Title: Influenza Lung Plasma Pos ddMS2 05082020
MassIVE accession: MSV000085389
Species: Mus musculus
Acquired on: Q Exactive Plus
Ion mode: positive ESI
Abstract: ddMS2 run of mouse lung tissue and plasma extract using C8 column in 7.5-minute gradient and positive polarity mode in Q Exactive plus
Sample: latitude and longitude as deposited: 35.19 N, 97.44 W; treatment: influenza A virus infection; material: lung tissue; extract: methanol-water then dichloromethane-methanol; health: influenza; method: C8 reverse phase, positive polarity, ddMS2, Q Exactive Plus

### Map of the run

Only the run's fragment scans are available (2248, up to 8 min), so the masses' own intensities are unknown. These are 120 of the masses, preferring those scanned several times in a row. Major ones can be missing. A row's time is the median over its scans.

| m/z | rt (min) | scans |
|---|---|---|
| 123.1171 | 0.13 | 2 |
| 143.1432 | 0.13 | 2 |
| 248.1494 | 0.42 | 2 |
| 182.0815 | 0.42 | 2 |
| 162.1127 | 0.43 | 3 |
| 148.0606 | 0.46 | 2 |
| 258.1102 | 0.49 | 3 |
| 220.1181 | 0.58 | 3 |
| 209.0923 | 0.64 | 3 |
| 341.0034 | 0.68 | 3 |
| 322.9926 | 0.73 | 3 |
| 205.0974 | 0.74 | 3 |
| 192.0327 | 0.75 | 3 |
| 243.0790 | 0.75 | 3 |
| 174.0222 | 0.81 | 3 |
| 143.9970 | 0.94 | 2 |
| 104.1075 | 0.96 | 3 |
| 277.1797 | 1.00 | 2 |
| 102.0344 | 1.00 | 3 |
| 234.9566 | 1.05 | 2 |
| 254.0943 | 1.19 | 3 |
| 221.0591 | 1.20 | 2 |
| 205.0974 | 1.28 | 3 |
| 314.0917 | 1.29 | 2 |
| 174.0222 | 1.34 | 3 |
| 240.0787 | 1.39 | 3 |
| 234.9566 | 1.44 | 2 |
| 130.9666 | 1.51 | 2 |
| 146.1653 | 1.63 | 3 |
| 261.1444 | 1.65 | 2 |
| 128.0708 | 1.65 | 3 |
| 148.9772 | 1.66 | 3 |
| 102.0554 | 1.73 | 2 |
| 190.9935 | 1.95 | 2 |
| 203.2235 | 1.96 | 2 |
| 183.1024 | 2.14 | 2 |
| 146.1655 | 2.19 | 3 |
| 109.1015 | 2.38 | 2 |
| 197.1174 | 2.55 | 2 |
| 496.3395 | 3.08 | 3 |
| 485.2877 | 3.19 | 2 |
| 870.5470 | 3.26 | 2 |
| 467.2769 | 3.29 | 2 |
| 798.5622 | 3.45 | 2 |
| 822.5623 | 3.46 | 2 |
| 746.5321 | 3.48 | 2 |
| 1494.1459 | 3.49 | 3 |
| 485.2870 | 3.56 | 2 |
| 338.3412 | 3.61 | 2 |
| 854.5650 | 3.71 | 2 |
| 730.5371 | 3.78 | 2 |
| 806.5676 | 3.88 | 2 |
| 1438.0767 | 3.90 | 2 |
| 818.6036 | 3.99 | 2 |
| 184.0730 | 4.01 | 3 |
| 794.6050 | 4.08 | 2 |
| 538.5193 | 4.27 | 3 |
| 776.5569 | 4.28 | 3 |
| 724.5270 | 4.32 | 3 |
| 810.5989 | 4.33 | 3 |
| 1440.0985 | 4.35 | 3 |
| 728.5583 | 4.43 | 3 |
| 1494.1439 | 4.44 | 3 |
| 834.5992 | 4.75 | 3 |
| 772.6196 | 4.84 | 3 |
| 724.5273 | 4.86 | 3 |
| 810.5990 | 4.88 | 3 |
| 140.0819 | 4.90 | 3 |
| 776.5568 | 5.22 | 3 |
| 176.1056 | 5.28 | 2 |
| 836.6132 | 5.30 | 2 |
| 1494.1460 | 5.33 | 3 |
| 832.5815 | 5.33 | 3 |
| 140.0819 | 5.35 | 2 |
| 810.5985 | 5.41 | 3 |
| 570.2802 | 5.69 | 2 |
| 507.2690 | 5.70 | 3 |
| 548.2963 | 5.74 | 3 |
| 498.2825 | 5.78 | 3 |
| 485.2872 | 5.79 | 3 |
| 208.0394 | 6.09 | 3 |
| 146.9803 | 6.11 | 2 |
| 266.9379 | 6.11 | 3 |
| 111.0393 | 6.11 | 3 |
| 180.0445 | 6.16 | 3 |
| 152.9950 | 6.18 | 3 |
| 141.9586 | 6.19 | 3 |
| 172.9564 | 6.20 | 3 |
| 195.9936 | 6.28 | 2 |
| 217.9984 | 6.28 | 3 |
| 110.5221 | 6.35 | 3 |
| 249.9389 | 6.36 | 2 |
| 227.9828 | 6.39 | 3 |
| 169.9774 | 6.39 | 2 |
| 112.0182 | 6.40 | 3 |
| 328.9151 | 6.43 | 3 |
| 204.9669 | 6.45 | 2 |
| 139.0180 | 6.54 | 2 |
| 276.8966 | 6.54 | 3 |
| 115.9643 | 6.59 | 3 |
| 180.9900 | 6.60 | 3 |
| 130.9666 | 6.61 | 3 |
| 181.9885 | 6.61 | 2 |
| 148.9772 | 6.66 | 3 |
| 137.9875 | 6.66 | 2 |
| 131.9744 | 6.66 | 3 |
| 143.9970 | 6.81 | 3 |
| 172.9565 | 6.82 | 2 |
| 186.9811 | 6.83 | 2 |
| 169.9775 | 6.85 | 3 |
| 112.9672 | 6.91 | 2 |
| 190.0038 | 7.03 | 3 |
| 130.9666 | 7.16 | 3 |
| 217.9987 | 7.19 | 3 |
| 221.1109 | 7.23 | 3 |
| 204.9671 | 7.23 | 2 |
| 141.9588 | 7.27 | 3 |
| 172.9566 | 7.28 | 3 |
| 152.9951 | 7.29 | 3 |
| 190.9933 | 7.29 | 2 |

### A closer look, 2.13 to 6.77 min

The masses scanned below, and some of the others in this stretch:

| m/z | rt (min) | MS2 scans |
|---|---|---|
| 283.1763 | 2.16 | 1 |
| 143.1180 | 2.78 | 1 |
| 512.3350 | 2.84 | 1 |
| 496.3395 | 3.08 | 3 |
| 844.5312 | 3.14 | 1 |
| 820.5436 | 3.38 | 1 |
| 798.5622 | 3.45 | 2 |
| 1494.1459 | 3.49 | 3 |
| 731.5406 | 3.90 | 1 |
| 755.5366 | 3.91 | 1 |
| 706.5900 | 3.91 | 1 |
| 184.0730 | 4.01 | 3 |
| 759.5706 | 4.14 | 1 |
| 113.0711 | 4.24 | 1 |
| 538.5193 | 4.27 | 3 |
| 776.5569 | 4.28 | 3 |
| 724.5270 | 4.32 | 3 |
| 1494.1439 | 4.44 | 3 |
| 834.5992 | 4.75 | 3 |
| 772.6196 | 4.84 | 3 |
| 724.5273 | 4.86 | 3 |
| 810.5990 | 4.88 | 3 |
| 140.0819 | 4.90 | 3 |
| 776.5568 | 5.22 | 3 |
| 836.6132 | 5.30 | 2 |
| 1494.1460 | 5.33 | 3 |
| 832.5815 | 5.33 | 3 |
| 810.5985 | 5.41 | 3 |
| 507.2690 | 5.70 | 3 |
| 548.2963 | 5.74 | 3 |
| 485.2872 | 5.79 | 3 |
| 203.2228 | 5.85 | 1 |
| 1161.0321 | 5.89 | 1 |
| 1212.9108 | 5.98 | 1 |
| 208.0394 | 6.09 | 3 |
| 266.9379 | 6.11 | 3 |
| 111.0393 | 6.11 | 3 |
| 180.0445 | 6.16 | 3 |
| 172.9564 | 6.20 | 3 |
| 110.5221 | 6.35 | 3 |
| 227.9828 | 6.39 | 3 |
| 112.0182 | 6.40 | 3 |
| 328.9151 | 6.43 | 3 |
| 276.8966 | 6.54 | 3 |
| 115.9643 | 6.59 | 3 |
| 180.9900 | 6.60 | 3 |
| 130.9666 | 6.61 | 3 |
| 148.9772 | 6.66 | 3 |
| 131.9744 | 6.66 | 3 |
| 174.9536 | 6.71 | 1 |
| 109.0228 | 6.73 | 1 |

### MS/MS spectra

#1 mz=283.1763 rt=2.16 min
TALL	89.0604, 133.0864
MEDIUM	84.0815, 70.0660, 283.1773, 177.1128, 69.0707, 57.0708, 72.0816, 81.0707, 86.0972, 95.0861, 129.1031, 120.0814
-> Ranked ion formulas (unconfirmed): C13H23N4O3+, score 0.53. If right, neutral C13H22N4O3, [M+H]+. Assuming C13H23N4O3+: peaks explained: 129.1031 C6H13N2O+, 120.0814 C8H10N+, 95.0861 C7H11+, 86.0972 C5H12N+, 84.0815 C5H10N+, 81.0707 C6H9+, 72.0816 C4H10N+, 70.0660 C4H8N+, 69.0707 C5H9+, 57.0708 C4H9+.

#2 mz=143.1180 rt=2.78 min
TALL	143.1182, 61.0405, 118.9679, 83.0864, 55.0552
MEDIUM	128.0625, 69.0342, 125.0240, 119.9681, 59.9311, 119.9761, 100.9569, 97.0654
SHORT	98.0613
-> Tentative composition C7H15N2O+. May be an in-source fragment.
Annotated peaks:
143.1182 = C7H15N2O+ (precursor)
98.0613 = C5H8NO+
97.0654 = C6H9O+
83.0864 = C6H11+
69.0342 = C4H5O+
55.0552 = C4H7+

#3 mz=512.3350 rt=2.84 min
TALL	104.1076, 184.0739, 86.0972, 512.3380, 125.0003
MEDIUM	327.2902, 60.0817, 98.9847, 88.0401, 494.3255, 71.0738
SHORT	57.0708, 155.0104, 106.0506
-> A weak lead: LPC 16:0;O, C24H50NO8P, [M+H]+.
Annotated peaks:
512.3380 = C24H51NO8P+ (precursor)
494.3255 = C24H49NO7P+
327.2902 = C20H39O3+
184.0739 = C5H15NO4P+
125.0003 = C2H6O4P+
104.1076 = C5H14NO+
98.9847 = H4O4P+
88.0401 = C3H6NO2+
86.0972 = C5H12N+
60.0817 = C3H10N+
57.0708 = C4H9+

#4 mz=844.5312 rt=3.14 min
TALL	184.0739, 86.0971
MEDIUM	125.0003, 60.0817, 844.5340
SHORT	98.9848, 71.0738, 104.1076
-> Small ions: 86.0971 C5H12N+, 60.0817 C3H10N+.

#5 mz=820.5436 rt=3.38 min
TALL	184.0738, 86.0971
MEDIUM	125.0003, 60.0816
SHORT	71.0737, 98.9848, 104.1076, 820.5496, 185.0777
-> Small ions: 86.0971 C5H12N+, 60.0816 C3H10N+.

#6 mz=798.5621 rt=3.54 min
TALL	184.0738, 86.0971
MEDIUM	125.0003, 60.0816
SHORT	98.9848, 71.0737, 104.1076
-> Lipid PC 36:4;O (C44H80NO9P, [M+H]+); chains and positions are not fixed.
Annotated peaks:
184.0738 = C5H15NO4P+
125.0003 = C2H6O4P+
86.0971 = C5H12N+
60.0816 = C3H10N+

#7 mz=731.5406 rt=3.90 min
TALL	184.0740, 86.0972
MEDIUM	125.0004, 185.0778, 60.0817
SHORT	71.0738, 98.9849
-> Composition C40H77NO8P+; not identified further. Likely class: Glycerophospholipids. The selected precursor is its M+1 isotope peak.

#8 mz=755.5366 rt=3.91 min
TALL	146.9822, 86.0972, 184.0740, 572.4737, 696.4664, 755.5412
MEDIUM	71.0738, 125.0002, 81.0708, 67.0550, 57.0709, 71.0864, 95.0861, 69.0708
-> Losses from the precursor: C3H9N to 696.4664. Small ions: 95.0861 C7H11+, 86.0972 C5H12N+, 81.0708 C6H9+, 71.0864 C5H11+, 69.0708 C5H9+, 67.0550 C5H7+, 57.0709 C4H9+.

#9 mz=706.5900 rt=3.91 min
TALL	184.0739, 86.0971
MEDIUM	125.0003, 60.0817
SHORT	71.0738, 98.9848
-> Small ions: 86.0971 C5H12N+, 60.0817 C3H10N+. Ranked ion formulas (unconfirmed): C43H81NO4P+, score 0.34.

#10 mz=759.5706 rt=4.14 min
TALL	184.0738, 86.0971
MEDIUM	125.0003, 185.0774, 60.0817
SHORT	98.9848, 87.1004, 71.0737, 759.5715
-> Small ions: 86.0971 C5H12N+, 60.0817 C3H10N+.

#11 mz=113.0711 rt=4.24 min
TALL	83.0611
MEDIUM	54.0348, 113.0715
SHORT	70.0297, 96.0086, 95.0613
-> Likely formula C5H8N2O ([M+H]+, ion C5H9N2O+).
Annotated peaks:
113.0715 = C5H9N2O+ (precursor)
83.0611 = C4H7N2+
54.0348 = C3H4N+

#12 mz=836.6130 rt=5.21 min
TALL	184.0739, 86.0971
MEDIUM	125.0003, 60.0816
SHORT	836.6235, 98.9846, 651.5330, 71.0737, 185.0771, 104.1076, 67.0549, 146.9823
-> Tentative composition C46H88NNaO8P+. Likely class: Glycerophospholipids. Another ion of the same compound would help confirm this.
Annotated peaks:
836.6235 = C46H88NNaO8P+ (precursor)
86.0971 = C5H12N+
60.0816 = C3H10N+

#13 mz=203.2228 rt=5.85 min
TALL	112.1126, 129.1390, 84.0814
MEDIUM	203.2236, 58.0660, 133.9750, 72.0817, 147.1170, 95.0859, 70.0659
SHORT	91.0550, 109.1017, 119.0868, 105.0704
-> Composition C10H27N4+; not identified further. Likely class: Organonitrogen compounds.
Annotated peaks:
203.2236 = C10H27N4+ (precursor)
129.1390 = C7H17N2+
109.1017 = C8H13+
95.0859 = C7H11+
91.0550 = C7H7+
84.0814 = C5H10N+
72.0817 = C4H10N+
70.0659 = C4H8N+
58.0660 = C3H8N+

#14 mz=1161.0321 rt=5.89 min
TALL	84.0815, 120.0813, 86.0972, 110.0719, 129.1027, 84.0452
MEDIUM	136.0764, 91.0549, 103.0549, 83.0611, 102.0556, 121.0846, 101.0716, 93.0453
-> Small ions: 136.0764 C8H10NO+, 120.0813 C8H10N+, 110.0719 C5H8N3+, 103.0549 C8H7+, 102.0556 C4H8NO2+, 101.0716 C4H9N2O+, 93.0453 C5H5N2+, 91.0549 C7H7+, 86.0972 C5H12N+, 84.0815 C5H10N+, 84.0452 C4H6NO+, 83.0611 C4H7N2+. Often a marker: 136.0764 (tyrosine immonium), 120.0813 (phenylalanine immonium), 110.0719 (histidine immonium); isomers are possible.

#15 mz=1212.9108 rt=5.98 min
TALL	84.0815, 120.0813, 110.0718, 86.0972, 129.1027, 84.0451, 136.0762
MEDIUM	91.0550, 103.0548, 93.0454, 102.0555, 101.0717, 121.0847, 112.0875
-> Small ions: 120.0813 C8H10N+, 112.0875 C5H10N3+, 110.0718 C5H8N3+, 103.0548 C8H7+, 102.0555 C4H8NO2+, 101.0717 C4H9N2O+, 93.0454 C5H5N2+, 91.0550 C7H7+, 86.0972 C5H12N+, 84.0815 C5H10N+, 84.0451 C4H6NO+. Often a marker: 120.0813 (phenylalanine immonium), 110.0718 (histidine immonium), 91.0550 (benzyl or tropylium); isomers are possible.

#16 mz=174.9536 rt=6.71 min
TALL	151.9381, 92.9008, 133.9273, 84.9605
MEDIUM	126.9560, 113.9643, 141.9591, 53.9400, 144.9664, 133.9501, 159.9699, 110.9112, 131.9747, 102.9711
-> Likely inorganic or metal-containing ion.

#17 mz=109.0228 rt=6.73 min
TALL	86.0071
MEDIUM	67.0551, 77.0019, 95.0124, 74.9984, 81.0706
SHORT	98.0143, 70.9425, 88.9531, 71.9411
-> No confident match or formula.

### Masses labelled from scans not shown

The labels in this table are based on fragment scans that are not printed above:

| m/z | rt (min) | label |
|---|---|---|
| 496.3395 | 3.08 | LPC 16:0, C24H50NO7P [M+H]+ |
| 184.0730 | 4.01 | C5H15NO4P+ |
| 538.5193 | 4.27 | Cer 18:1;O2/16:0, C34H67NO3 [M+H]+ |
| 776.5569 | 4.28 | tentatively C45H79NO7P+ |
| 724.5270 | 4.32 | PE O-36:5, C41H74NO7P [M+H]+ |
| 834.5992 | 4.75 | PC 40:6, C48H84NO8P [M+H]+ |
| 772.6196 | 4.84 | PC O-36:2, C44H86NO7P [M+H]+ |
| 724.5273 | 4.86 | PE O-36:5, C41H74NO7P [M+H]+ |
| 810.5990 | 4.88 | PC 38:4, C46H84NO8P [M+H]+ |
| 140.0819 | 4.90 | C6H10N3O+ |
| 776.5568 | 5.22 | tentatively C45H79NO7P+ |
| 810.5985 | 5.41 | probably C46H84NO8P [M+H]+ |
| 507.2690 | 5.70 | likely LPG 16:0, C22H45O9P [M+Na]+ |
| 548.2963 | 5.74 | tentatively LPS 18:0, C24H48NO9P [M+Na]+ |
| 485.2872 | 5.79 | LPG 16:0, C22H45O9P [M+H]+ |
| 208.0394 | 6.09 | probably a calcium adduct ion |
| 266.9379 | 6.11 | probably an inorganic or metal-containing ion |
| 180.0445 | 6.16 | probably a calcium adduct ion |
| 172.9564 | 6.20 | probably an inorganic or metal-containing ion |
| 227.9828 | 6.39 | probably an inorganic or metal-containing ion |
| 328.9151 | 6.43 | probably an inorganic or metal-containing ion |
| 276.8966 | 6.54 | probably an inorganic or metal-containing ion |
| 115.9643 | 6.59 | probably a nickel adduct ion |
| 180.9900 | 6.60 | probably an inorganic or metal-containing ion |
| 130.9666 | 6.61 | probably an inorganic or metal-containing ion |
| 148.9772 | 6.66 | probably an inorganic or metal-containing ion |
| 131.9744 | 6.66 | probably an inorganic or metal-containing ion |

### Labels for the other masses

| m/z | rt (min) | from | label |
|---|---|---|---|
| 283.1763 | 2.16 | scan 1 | unknown |
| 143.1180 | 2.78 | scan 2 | tentatively C7H15N2O+ |
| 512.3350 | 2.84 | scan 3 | tentatively LPC 16:0;O, C24H50NO8P [M+H]+ |
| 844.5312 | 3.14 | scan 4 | unknown |
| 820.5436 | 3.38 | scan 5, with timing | probably [M+Na]+ of the molecule that gives 798.5622 (PC 36:4;O) |
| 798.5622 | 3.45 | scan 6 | PC 36:4;O, C44H80NO9P [M+H]+ |
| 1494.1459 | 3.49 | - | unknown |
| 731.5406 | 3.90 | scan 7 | perhaps an isotope peak of C40H77NO8P+ |
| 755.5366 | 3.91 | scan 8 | unknown |
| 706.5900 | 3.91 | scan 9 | unknown |
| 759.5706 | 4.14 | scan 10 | unknown |
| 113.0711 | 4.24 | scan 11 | probably C5H8N2O [M+H]+ |
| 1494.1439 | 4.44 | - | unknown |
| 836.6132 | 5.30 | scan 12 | tentatively C46H88NNaO8P+ |
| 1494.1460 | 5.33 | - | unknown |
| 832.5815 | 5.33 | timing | probably [M+Na]+ of the molecule that gives 810.5985 (C46H84NO8P) |
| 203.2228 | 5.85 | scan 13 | C10H27N4+ |
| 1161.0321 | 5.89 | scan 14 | unknown |
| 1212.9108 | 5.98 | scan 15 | unknown |
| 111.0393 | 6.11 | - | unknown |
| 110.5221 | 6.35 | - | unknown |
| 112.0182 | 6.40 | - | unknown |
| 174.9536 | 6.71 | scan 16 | probably an inorganic or metal-containing ion |
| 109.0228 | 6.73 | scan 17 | unknown |

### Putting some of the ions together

- At 3.45 min, 2 masses probably come from one molecule, PC 36:4;O (C44H80NO9P): 798.5622 [M+H]+ and 820.5436 [M+Na]+.
- At 5.41 min, 2 masses probably come from one molecule, C46H84NO8P: 810.5985 [M+H]+ and 832.5815 [M+Na]+.